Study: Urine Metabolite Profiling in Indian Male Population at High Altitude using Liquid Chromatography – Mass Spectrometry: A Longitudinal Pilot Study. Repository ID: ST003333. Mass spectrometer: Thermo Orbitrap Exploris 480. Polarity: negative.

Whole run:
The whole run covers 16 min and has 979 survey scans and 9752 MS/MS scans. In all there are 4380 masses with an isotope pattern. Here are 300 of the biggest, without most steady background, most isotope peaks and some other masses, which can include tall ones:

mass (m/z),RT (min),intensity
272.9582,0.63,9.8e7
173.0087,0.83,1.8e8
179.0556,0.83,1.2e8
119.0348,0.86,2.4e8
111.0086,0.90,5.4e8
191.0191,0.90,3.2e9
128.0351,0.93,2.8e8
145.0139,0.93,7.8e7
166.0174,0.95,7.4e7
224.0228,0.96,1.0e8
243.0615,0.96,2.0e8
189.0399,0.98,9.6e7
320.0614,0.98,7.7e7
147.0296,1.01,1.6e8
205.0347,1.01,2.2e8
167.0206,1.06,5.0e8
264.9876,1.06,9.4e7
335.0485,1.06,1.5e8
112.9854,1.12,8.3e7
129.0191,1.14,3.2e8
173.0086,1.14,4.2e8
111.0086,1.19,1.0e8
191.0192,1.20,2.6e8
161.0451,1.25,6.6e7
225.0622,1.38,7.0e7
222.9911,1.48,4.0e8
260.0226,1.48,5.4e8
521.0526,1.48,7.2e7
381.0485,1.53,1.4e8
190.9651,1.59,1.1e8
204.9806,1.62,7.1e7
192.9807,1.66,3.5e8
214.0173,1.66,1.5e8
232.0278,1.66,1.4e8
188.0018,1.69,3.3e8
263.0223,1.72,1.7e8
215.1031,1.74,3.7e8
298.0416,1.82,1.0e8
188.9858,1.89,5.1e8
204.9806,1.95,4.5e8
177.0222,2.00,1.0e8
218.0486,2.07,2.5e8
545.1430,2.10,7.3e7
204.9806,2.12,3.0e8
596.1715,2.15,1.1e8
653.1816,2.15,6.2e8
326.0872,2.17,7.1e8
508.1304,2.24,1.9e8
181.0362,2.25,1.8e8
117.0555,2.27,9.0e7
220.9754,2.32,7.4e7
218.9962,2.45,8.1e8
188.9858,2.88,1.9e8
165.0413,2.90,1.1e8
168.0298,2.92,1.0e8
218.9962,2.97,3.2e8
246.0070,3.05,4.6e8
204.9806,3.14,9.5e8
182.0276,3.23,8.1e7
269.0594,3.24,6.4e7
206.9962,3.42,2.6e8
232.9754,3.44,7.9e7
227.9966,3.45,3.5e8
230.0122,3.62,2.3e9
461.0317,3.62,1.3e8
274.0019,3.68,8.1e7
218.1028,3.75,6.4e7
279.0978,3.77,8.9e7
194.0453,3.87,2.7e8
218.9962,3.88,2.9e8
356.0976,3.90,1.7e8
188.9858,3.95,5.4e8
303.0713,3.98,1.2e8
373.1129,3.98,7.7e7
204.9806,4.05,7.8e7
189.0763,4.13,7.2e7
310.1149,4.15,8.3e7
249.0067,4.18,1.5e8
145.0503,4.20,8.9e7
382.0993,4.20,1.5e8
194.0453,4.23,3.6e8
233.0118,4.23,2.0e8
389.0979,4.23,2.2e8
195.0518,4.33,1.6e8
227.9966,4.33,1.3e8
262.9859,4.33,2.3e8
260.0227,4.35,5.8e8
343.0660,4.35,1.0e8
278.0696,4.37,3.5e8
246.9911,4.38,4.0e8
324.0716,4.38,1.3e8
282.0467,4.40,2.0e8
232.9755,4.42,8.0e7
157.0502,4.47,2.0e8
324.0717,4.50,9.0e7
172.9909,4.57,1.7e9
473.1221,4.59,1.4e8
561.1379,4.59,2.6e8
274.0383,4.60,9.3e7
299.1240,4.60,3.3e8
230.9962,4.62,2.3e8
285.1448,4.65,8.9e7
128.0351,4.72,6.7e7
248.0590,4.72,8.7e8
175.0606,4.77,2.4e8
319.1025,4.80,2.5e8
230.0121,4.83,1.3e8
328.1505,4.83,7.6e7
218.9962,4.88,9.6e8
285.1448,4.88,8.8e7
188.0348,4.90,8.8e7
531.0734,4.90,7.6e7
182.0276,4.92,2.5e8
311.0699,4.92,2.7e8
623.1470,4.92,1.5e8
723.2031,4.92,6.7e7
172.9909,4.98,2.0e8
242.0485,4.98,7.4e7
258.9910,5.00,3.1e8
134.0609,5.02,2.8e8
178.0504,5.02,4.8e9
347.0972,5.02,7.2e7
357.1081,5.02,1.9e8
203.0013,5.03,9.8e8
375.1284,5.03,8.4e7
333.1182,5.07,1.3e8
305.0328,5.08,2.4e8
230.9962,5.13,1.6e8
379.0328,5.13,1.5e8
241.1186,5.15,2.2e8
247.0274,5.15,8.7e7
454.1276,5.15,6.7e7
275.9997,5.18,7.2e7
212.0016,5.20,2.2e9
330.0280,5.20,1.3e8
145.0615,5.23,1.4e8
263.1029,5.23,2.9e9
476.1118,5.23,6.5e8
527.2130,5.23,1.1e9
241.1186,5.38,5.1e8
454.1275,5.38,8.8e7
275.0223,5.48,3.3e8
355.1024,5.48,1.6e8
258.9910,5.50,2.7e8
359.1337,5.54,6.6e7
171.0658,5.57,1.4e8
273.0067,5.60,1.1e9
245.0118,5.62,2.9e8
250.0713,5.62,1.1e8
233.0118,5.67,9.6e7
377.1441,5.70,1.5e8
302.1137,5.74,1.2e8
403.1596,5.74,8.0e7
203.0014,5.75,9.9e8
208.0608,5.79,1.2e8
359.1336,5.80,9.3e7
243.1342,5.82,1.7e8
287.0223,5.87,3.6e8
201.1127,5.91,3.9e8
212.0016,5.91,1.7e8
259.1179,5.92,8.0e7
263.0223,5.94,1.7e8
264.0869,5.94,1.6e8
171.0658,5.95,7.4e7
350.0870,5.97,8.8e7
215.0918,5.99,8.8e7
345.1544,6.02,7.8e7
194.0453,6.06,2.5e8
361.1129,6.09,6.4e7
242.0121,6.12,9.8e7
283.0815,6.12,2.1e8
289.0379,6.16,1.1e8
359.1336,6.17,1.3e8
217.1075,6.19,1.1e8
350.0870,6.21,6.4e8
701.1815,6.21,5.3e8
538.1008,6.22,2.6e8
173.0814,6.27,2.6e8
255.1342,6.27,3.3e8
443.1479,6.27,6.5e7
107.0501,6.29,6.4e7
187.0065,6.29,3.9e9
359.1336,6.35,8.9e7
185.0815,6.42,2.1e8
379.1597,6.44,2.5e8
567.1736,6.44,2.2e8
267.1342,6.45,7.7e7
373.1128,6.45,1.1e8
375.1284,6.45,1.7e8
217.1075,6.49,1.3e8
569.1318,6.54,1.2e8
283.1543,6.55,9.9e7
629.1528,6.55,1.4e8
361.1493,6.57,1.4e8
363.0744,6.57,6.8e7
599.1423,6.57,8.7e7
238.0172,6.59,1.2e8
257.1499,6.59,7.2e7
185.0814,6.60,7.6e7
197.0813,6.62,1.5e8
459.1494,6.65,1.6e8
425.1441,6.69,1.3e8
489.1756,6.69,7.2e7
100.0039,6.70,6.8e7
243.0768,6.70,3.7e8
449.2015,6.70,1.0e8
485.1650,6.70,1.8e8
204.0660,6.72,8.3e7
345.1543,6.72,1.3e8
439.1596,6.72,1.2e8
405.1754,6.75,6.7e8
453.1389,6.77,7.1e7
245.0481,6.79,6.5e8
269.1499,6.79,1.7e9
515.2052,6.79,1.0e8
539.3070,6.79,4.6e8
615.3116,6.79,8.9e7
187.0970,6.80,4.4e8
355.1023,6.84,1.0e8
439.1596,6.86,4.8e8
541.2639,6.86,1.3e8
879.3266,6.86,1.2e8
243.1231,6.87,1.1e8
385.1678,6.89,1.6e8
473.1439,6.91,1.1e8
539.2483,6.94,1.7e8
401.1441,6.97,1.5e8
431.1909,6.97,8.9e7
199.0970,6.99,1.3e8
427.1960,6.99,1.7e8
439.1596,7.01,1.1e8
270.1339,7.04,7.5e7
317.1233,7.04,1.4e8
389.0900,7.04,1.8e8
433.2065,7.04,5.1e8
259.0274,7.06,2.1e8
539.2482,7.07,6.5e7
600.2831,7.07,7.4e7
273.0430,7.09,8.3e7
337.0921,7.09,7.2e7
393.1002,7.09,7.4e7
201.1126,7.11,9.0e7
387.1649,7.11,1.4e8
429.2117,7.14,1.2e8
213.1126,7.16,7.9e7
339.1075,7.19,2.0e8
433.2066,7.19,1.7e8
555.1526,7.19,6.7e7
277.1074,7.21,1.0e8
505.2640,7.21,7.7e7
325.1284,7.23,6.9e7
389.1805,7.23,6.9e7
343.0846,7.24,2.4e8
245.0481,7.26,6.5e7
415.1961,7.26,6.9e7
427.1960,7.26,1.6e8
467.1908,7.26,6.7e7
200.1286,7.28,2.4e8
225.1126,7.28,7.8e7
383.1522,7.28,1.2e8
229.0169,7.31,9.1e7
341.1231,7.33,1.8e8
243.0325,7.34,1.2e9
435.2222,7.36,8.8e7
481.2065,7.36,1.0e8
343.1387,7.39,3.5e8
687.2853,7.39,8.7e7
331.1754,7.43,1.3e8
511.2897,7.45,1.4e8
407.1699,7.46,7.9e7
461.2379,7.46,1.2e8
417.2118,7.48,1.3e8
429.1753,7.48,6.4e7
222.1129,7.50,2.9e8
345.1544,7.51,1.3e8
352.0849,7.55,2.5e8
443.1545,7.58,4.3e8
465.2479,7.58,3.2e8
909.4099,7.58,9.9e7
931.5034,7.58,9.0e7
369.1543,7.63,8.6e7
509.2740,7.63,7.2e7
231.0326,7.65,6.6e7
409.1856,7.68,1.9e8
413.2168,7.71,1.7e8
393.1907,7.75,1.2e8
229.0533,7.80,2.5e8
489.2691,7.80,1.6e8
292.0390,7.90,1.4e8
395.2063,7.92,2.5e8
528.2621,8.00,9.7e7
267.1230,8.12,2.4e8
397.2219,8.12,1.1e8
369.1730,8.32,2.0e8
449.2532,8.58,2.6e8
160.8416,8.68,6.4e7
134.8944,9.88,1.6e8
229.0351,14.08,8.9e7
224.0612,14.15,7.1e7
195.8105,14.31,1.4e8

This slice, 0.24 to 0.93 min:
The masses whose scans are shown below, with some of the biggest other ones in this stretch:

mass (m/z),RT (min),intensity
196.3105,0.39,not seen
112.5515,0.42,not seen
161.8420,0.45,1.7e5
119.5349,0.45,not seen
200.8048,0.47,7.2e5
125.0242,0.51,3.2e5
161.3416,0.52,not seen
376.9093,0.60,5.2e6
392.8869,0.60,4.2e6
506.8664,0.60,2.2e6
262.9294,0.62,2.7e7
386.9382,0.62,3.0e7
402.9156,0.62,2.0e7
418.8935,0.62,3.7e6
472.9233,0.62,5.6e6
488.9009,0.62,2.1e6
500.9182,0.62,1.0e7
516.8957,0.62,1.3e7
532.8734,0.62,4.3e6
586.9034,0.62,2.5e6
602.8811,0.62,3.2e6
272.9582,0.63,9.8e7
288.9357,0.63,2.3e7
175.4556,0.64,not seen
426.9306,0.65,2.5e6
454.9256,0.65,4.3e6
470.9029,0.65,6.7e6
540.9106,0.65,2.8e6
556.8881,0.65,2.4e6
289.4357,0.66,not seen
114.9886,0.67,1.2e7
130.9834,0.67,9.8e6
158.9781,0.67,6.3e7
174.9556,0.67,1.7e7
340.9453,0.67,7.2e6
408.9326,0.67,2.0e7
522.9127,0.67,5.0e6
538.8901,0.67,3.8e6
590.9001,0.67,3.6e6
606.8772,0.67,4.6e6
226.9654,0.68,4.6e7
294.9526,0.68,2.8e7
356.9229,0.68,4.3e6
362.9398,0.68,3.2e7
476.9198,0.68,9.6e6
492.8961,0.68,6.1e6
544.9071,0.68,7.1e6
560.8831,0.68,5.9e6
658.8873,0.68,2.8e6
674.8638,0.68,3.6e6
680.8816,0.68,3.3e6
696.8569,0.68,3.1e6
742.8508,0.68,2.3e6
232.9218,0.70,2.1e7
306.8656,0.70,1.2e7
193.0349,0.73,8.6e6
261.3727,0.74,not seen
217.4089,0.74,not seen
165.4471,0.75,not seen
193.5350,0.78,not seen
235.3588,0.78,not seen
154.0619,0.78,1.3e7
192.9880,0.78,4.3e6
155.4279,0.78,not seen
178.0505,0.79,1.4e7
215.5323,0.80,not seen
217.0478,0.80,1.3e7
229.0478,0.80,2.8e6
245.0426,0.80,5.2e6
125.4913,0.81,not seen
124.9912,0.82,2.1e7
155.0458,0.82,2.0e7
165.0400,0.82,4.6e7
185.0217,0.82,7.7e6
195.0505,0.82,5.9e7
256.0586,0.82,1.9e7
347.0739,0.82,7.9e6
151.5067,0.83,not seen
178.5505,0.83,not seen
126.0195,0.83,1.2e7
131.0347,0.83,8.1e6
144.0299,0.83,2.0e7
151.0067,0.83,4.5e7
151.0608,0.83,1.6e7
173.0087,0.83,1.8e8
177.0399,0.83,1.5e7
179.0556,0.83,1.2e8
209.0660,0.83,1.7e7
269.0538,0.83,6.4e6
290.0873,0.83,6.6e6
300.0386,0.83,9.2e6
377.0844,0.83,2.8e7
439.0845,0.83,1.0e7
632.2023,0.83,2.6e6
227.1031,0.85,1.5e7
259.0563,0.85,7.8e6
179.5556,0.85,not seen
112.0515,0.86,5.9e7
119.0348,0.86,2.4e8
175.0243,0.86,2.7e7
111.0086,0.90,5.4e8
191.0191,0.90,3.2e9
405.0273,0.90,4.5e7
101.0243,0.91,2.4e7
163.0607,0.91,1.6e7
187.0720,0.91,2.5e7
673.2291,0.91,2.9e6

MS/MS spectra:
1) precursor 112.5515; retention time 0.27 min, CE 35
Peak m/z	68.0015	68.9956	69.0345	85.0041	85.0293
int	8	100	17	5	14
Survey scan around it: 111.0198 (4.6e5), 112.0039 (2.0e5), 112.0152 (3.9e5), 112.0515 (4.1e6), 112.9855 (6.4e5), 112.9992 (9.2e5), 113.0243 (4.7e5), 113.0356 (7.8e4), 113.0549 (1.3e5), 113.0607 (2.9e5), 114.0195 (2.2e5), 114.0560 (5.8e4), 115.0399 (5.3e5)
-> No confident formula. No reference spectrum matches.

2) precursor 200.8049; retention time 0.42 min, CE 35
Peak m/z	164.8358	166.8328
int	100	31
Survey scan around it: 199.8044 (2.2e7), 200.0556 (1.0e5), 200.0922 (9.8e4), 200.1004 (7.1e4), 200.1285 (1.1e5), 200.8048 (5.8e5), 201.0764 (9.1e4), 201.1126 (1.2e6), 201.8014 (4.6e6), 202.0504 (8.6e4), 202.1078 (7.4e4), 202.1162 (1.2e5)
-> Likely inorganic or metal-containing ion. The spectrum may be mixed.

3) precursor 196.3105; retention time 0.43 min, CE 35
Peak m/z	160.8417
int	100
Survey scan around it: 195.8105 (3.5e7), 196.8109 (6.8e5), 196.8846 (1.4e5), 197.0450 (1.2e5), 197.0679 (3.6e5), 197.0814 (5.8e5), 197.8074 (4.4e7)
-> Likely inorganic or metal-containing ion.

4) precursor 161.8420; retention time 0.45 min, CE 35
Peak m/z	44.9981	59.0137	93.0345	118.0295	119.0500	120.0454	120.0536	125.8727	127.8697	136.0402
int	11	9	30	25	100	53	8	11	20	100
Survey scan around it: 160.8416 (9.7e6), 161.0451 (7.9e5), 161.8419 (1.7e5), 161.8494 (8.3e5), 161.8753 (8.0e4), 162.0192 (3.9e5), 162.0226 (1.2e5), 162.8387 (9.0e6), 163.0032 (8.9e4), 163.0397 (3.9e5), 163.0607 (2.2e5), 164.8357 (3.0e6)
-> No confident formula. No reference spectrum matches. The spectrum may be mixed.

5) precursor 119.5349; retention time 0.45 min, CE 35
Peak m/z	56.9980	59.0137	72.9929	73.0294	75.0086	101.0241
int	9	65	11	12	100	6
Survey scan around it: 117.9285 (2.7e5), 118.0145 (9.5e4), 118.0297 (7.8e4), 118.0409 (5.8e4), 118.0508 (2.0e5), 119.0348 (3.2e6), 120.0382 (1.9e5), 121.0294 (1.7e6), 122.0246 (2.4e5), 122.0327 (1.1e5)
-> No confident formula. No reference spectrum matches.

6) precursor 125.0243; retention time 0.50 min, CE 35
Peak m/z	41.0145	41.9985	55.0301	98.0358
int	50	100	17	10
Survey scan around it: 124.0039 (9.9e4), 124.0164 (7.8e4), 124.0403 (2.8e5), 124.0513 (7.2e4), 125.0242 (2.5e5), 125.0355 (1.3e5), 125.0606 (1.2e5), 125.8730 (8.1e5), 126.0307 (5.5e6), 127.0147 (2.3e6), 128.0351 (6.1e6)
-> Small ions: 55.0301 C2H3N2-. No confident formula. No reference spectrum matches. The spectrum may be mixed.

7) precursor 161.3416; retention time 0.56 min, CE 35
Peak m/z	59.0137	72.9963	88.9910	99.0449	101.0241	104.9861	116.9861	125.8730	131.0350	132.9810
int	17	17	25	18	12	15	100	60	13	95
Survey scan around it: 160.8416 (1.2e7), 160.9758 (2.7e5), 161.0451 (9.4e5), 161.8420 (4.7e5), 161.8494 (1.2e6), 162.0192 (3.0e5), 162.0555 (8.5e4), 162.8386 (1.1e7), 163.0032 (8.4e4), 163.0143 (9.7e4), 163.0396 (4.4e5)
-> No confident formula. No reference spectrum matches.

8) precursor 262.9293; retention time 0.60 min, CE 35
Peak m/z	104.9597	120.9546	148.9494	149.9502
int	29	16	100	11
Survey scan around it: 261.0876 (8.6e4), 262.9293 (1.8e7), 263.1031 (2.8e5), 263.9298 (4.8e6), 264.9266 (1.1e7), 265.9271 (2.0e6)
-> Likely inorganic or metal-containing ion.

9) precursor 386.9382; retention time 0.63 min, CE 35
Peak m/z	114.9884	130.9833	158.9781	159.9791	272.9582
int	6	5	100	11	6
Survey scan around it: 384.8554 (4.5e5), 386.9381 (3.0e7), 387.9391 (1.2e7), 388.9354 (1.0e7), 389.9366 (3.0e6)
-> Likely inorganic or metal-containing ion.

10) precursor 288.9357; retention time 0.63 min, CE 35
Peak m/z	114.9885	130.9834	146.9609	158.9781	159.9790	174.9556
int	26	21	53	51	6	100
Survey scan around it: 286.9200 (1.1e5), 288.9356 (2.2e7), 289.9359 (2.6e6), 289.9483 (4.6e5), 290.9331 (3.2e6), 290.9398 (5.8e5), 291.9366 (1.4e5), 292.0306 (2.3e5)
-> Likely inorganic or metal-containing ion.

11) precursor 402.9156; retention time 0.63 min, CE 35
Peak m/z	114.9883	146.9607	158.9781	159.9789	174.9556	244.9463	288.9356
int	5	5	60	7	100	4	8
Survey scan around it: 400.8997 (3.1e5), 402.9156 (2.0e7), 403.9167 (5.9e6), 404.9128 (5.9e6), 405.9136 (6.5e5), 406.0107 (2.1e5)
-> Likely inorganic or metal-containing ion.

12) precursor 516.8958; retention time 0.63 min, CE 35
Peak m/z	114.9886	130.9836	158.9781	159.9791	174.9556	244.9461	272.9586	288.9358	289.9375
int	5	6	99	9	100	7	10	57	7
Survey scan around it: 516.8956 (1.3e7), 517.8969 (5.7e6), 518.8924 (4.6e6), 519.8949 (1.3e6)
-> Likely inorganic or metal-containing ion.

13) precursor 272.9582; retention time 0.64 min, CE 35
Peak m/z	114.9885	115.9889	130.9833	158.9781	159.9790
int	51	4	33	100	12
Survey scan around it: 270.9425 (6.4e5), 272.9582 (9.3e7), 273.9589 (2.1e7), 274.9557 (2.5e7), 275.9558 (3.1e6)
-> Likely inorganic or metal-containing ion.

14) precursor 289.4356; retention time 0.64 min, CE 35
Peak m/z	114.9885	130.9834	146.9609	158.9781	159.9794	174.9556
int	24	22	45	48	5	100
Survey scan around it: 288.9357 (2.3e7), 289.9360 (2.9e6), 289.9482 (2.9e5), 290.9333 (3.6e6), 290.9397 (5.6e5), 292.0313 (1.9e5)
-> Likely inorganic or metal-containing ion.

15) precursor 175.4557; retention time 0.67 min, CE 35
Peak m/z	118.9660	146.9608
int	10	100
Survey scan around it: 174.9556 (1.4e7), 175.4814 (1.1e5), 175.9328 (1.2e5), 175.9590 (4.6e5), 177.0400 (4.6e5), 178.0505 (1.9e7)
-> Likely inorganic or metal-containing ion.

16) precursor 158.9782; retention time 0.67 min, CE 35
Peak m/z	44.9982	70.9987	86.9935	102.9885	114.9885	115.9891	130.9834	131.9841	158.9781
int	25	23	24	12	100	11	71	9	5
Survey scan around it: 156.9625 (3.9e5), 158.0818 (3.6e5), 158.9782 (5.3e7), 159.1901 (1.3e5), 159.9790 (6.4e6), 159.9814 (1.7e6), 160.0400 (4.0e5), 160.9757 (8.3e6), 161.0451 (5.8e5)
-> Probably not a sample metabolite as such: magnesium adduct ion, MgC3H3O6-.

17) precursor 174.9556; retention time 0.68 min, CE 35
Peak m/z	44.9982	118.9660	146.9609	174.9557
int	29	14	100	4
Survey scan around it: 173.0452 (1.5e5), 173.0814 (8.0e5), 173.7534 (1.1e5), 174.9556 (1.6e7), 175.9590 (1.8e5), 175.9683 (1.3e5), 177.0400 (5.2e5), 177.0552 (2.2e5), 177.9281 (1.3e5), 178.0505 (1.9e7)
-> Likely inorganic or metal-containing ion.

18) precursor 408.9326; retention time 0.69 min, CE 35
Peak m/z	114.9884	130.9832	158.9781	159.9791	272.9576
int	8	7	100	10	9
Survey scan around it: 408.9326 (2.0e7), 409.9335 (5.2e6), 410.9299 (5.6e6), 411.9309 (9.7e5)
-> Likely inorganic or metal-containing ion.

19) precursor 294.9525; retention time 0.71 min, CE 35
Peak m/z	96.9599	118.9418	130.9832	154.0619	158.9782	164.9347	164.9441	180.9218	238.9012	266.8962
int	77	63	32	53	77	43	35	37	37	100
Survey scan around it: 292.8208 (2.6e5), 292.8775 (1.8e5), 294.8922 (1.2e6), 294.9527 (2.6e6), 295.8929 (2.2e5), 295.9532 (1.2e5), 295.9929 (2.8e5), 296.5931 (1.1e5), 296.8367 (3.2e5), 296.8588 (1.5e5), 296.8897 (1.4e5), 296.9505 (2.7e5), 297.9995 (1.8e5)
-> Likely inorganic or metal-containing ion.

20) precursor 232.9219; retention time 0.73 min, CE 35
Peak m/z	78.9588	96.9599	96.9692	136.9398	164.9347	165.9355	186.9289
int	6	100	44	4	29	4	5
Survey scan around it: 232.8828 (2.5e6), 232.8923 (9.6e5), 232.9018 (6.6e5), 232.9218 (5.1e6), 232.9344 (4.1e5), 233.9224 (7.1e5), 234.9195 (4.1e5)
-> Likely inorganic or metal-containing ion.

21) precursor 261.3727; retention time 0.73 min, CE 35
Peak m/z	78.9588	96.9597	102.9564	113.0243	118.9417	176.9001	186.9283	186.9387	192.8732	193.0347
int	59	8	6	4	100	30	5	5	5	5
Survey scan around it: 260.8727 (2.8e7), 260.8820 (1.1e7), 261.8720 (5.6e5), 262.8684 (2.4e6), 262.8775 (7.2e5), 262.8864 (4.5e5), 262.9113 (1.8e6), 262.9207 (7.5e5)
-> Likely inorganic or metal-containing ion.

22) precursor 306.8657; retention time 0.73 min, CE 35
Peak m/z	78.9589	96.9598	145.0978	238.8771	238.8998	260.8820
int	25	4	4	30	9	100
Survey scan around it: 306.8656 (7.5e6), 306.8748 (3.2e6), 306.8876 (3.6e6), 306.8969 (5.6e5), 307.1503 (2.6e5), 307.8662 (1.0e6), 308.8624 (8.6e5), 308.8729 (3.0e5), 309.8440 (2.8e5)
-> Likely inorganic or metal-containing ion. The spectrum may be mixed.

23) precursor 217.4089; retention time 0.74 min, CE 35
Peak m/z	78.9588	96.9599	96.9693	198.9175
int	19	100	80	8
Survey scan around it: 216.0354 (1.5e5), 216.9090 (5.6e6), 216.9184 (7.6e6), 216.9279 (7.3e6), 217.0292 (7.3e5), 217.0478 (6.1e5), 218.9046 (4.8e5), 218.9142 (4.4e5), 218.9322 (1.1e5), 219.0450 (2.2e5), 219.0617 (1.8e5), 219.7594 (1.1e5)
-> Likely inorganic or metal-containing ion.

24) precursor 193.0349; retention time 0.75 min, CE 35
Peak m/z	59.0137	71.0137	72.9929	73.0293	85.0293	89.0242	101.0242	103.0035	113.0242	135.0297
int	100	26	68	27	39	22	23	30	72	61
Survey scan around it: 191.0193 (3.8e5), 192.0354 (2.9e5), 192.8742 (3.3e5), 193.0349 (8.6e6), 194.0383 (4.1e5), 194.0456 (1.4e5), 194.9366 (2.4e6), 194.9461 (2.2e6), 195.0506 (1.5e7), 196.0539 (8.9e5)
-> C6H9O7-; most likely C6H10O7 as [M-H]-. No structure assigned. Class: Organooxygen compounds.
Peak assignments: 135.0297 = C4H7O5- | 113.0242 = C5H5O3- | 103.0035 = C3H3O4- | 101.0242 = C4H5O3- | 89.0242 = C3H5O3- | 85.0293 = C4H5O2- | 73.0293 = C3H5O2- | 72.9929 = C2HO3- | 71.0137 = C3H3O2- | 59.0137 = C2H3O2-
Chance of each structure for C6H10O7 [M-H]-: 2,3,4,5-tetrahydroxy-6-oxohexanoic acid, O=CC(O)C(O)C(O)C(O)C(=O)O, p=41% | Glucuronic acid, O=C(O)C1OC(O)C(O)C(O)C1O, p=15% | 2,3,4-trihydroxy-3-(hydroxymethyl)-5-oxopentanoic acid, O=CC(O)C(O)(CO)C(O)C(=O)O, p=4% | not listed, p=40%

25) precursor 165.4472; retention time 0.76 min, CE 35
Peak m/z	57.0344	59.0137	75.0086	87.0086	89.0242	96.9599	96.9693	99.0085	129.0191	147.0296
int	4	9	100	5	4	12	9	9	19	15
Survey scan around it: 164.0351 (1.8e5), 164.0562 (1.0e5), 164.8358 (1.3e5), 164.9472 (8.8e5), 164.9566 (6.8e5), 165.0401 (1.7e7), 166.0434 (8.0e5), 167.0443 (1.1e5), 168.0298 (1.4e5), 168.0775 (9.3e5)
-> No confident formula. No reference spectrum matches.

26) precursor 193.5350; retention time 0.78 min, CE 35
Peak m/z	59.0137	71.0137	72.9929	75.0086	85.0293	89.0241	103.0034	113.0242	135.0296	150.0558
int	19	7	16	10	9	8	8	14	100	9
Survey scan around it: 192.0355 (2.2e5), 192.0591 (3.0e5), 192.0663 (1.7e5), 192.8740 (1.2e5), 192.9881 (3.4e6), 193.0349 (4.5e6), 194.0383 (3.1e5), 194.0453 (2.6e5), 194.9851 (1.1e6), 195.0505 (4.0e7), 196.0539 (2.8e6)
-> No confident formula. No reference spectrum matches.

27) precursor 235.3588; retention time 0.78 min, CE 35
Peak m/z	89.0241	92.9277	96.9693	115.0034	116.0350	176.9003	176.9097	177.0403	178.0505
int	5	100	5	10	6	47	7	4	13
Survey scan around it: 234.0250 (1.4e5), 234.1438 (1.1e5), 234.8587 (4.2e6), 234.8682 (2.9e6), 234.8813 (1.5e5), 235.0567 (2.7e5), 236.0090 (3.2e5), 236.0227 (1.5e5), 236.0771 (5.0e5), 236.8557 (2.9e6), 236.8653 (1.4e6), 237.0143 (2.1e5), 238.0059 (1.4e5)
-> No confident formula. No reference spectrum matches.

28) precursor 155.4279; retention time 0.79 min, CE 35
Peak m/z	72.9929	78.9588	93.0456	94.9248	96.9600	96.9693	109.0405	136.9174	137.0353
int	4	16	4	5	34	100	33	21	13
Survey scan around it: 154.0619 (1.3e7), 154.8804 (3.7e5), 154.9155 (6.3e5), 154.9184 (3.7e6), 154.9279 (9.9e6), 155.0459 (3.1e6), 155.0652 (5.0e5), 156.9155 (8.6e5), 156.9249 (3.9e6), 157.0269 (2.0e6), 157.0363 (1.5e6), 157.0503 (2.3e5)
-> Likely inorganic or metal-containing ion.

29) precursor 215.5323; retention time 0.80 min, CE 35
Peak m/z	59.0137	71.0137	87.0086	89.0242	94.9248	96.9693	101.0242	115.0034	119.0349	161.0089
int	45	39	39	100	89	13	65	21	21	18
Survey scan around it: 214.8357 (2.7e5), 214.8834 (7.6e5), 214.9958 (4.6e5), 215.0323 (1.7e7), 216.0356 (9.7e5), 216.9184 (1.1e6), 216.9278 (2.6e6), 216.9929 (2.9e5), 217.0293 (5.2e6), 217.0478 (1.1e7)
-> No confident formula. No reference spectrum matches.

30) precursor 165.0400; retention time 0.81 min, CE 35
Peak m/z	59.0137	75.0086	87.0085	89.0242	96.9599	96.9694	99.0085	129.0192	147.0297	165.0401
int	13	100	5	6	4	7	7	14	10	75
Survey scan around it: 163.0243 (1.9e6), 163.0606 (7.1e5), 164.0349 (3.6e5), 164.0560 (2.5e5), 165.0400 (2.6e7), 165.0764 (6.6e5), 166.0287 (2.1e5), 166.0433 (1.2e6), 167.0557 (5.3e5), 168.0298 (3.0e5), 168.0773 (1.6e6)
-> Composition C5H9O6-; not identified further. Class: Organooxygen compounds.
Peak assignments: 165.0401 = precursor | 147.0297 = C5H7O5- | 129.0192 = C5H5O4- | 99.0085 = C4H3O3- | 89.0242 = C3H5O3- | 87.0085 = C3H3O3- | 75.0086 = C2H3O3- | 59.0137 = C2H3O2-

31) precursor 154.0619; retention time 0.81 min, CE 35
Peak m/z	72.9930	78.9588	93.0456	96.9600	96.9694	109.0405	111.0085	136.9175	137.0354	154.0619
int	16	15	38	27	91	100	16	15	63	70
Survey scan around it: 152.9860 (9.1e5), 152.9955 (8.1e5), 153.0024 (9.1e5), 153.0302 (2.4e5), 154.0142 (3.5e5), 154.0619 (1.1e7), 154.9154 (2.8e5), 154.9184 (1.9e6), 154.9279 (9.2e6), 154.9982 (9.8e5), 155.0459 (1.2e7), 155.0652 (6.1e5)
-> [M-H]- of C6H9N3O2, probably histidine, NC(Cc1c[nH]cn1)C(=O)O. Class: Carboxylic acids and derivatives.
Peak assignments: 154.0619 = precursor | 137.0354 = C6H5N2O2- | 109.0405 = C5H5N2O- | 93.0456 = C5H5N2-
Chance of each structure for C6H9N3O2 [M-H]-: histidine, NC(Cc1c[nH]cn1)C(=O)O, p=77% | NC(Cc1cn2n1C2)C(=O)O, p=7% | 2-amino-3-(4H-pyrazol-3-yl)propanoic acid, NC(CC1=NN=CC1)C(=O)O, p=4% | 3-Imidazolyl-alanine, NC(Cc1ncc[nH]1)C(=O)O, p=3% | not listed, p=9%

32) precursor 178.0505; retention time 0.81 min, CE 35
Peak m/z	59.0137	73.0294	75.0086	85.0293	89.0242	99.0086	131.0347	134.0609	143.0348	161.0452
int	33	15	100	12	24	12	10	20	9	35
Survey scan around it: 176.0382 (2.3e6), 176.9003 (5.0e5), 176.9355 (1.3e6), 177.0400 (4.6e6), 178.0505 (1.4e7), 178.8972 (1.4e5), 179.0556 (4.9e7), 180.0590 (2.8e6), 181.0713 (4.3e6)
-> Losses from the precursor: CO2 to 134.0609. Small ions: 99.0086 C4H3O3-, 85.0293 C4H5O2-, 59.0137 C2H3O2-. No confident formula. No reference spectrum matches.

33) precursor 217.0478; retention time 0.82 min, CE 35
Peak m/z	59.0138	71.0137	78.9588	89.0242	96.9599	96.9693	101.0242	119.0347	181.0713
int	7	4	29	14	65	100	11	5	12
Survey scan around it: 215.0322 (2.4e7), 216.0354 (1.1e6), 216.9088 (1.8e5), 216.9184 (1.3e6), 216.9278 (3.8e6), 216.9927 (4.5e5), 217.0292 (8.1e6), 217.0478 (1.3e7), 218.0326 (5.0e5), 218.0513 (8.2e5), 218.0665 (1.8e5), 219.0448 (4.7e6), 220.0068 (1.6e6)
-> [M+Cl]- of C6H14O6; probably Mannitol, OCC(O)C(O)C(O)C(O)CO or a near isomer. The spectrum may be mixed.
Peak assignments: 181.0713 = C6H13O6- | 119.0347 = C4H7O4- | 101.0242 = C4H5O3- | 96.9693 = CH2ClO3- | 89.0242 = C3H5O3- | 78.9588 = CClO2- | 71.0137 = C3H3O2- | 59.0138 = C2H3O2-

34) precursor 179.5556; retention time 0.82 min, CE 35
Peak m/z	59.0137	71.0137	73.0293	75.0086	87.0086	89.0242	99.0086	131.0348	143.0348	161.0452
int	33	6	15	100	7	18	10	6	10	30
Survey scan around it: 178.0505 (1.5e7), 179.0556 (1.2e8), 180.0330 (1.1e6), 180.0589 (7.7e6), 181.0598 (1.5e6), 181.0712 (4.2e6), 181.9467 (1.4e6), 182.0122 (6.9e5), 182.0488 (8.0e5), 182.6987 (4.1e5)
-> No confident formula. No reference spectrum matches.

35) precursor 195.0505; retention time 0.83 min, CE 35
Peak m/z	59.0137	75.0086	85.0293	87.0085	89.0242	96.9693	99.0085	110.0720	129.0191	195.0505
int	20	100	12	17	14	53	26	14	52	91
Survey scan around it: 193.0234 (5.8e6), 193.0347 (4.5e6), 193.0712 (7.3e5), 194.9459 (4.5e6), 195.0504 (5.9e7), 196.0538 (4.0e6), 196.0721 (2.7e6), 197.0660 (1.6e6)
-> Composition C6H11O7-; not identified further. Class: Organooxygen compounds.
Peak assignments: 195.0505 = precursor | 129.0191 = C5H5O4- | 99.0085 = C4H3O3- | 89.0242 = C3H5O3- | 87.0085 = C3H3O3- | 85.0293 = C4H5O2- | 75.0086 = C2H3O3- | 59.0137 = C2H3O2-

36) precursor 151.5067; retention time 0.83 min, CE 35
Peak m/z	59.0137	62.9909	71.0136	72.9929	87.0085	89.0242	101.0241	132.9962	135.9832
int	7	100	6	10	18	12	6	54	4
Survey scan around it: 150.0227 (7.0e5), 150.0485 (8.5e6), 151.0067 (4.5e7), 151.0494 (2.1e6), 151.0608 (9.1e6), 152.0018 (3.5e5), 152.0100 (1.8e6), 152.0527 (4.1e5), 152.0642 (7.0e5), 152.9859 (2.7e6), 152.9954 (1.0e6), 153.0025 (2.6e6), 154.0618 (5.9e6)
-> No confident formula. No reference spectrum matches.

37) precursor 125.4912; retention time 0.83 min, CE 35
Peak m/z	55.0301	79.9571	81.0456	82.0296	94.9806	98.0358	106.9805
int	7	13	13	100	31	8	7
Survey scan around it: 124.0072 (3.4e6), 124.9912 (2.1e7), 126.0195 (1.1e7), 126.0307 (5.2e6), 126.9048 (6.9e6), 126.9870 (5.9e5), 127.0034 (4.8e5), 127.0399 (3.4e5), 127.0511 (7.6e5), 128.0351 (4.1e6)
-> No confident formula. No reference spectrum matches.

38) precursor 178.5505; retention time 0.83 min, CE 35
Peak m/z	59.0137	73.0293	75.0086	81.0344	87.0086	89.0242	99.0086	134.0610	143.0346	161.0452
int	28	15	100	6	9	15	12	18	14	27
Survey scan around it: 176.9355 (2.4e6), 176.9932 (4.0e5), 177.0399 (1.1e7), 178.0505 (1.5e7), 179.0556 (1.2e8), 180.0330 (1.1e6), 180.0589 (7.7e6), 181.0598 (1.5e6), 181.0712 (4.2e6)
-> No confident formula. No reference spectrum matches.

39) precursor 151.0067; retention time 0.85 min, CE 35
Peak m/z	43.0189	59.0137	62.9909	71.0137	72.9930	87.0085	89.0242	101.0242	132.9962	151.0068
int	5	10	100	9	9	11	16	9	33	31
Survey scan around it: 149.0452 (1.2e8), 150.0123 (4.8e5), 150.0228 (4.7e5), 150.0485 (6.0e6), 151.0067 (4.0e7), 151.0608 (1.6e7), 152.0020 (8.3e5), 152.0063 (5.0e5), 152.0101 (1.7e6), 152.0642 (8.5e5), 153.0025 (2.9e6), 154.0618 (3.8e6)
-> C4H7O4S-; most likely C4H8O4S as [M-H]-. No structure assigned. Class: Organooxygen compounds.
Peak assignments: 151.0068 = precursor | 132.9962 = C4H5O3S- | 101.0242 = C4H5O3- | 89.0242 = C3H5O3- | 87.0085 = C3H3O3- | 72.9930 = C2HO3- | 71.0137 = C3H3O2- | 62.9909 = CH3OS- | 59.0137 = C2H3O2- | 43.0189 = C2H3O-
Chance of each structure for C4H8O4S [M-H]-: 2-hydroxy-3-methylsulfinylpropanoic acid, C[S+]([O-])CC(O)C(=O)O (in silico), p=20% | 3-Hydroxy-3-(methyl-sulphinyl)-propanoic acid, C[S+]([O-])C(O)CC(=O)O, p=5% | not listed, p=75%

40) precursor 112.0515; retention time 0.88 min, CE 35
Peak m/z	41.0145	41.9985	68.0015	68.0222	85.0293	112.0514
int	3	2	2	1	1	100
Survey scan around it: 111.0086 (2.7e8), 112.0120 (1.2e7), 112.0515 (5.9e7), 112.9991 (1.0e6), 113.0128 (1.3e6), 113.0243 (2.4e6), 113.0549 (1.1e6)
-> [M-H]- of C4H7N3O, probably Creatinine, CN1CC(=O)NC1=N. Class: Carboxylic acids and derivatives.
Peak assignments: 112.0514 = precursor | 68.0015 = C2N2O-• | 41.9985 = CNO- cyanate
Chance of each structure for C4H7N3O [M-H]-: Creatinine, CN1CC(=O)NC1=N, p=73% | 2-amino-N-cyanopropanamide, CC(N)C(=O)NC#N, p=4% | not listed, p=23%

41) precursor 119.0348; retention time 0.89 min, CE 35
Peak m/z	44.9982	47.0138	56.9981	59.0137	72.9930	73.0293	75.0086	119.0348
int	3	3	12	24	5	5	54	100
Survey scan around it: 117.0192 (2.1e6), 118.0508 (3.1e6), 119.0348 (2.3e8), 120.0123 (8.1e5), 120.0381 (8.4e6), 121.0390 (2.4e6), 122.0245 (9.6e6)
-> Composition C4H7O4-; not identified further. Class: Organooxygen compounds.
Peak assignments: 119.0348 = precursor | 75.0086 = C2H3O3- | 73.0293 = C3H5O2- | 72.9930 = C2HO3- | 59.0137 = C2H3O2- | 56.9981 = C2HO2- | 47.0138 = CH3O2- | 44.9982 = CHO2-

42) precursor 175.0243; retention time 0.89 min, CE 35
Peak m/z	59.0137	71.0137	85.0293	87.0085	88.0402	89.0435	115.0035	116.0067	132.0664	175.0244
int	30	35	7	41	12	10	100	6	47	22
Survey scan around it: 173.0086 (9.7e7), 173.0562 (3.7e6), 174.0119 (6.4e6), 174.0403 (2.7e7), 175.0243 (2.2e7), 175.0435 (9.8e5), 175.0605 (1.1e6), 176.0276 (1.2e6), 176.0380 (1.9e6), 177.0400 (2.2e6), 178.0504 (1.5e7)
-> Composition C6H7O6-; not identified further.
Peak assignments: 175.0244 = precursor | 115.0035 = C4H3O4- | 87.0085 = C3H3O3- | 85.0293 = C4H5O2- | 71.0137 = C3H3O2- | 59.0137 = C2H3O2-

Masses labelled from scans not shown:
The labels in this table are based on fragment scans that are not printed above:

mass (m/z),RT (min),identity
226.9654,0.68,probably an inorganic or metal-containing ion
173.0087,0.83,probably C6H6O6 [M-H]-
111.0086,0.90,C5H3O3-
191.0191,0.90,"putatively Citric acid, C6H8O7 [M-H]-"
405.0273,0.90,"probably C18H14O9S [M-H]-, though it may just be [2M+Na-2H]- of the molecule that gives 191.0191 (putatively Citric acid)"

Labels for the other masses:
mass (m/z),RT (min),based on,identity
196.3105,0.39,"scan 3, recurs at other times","probably an inorganic or metal-containing ion (not in the survey scan, so doubtful) (perhaps background, or a peak's tail)"
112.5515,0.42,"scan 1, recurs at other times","unknown (perhaps background, or a peak's tail)"
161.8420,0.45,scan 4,unknown
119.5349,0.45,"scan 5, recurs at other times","unknown (perhaps background, or a peak's tail)"
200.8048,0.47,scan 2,probably an inorganic or metal-containing ion
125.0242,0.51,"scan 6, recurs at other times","unknown (perhaps background, or a peak's tail)"
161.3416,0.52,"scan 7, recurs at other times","unknown (perhaps background, or a peak's tail)"
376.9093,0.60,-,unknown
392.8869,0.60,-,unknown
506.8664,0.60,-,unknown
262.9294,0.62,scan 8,probably an inorganic or metal-containing ion
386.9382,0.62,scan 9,probably an inorganic or metal-containing ion
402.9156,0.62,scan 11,probably an inorganic or metal-containing ion
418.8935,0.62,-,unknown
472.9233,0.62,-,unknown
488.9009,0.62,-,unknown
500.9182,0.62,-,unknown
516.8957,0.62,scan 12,probably an inorganic or metal-containing ion
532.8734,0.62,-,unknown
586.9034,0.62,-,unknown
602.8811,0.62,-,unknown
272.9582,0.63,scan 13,probably an inorganic or metal-containing ion
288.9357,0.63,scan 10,probably an inorganic or metal-containing ion
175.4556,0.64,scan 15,"probably an inorganic or metal-containing ion (not in the survey scan, so doubtful)"
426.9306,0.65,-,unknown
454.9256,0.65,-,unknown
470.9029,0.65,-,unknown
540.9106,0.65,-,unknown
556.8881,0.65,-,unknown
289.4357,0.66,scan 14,"probably an inorganic or metal-containing ion (not in the survey scan, so doubtful)"
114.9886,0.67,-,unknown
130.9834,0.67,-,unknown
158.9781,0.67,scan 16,probably a magnesium adduct ion
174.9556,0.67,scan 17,probably an inorganic or metal-containing ion
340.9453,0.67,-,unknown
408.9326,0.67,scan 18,probably an inorganic or metal-containing ion
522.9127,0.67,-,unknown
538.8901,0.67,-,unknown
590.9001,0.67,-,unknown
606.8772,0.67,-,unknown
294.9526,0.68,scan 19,probably an inorganic or metal-containing ion
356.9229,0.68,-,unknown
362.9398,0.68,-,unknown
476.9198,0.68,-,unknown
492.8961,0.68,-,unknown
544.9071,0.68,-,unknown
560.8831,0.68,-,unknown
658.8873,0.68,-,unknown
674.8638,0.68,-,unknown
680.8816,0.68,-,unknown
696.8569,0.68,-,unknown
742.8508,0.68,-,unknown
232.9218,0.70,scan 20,probably an inorganic or metal-containing ion
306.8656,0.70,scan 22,probably an inorganic or metal-containing ion
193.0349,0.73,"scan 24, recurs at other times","probably C6H10O7 [M-H]- (perhaps background, or a peak's tail)"
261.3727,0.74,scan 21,"probably an inorganic or metal-containing ion (not in the survey scan, so doubtful)"
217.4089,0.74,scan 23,"probably an inorganic or metal-containing ion (not in the survey scan, so doubtful)"
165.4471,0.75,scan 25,unknown
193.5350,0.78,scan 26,unknown
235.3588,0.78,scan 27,unknown
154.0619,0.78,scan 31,"likely histidine, C6H9N3O2 [M-H]-"
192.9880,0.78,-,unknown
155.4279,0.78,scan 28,"probably an inorganic or metal-containing ion (not in the survey scan, so doubtful)"
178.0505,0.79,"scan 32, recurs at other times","unknown (perhaps background, or a peak's tail)"
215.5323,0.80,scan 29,unknown
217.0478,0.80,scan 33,"likely Mannitol or an isomer, C6H14O6 [M+Cl]- (the spectrum may be mixed)"
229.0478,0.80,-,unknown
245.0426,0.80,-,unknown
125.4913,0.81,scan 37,unknown
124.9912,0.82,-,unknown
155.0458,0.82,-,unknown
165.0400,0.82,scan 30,C5H9O6-
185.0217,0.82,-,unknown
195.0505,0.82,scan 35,C6H11O7-
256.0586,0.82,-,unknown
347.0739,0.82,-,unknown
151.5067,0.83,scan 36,unknown
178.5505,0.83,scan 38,unknown
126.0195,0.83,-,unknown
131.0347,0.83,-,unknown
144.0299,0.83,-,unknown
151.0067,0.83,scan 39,probably C4H8O4S [M-H]-
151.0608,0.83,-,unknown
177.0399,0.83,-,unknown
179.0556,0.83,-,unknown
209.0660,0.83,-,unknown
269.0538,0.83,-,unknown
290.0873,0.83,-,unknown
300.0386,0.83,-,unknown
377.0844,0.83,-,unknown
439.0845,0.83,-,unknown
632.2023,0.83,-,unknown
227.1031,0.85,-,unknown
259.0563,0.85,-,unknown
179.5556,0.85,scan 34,unknown
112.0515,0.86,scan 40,"likely Creatinine, C4H7N3O [M-H]-"
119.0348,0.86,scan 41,C4H7O4-
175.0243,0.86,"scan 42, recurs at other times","C6H7O6- (perhaps background, or a peak's tail)"
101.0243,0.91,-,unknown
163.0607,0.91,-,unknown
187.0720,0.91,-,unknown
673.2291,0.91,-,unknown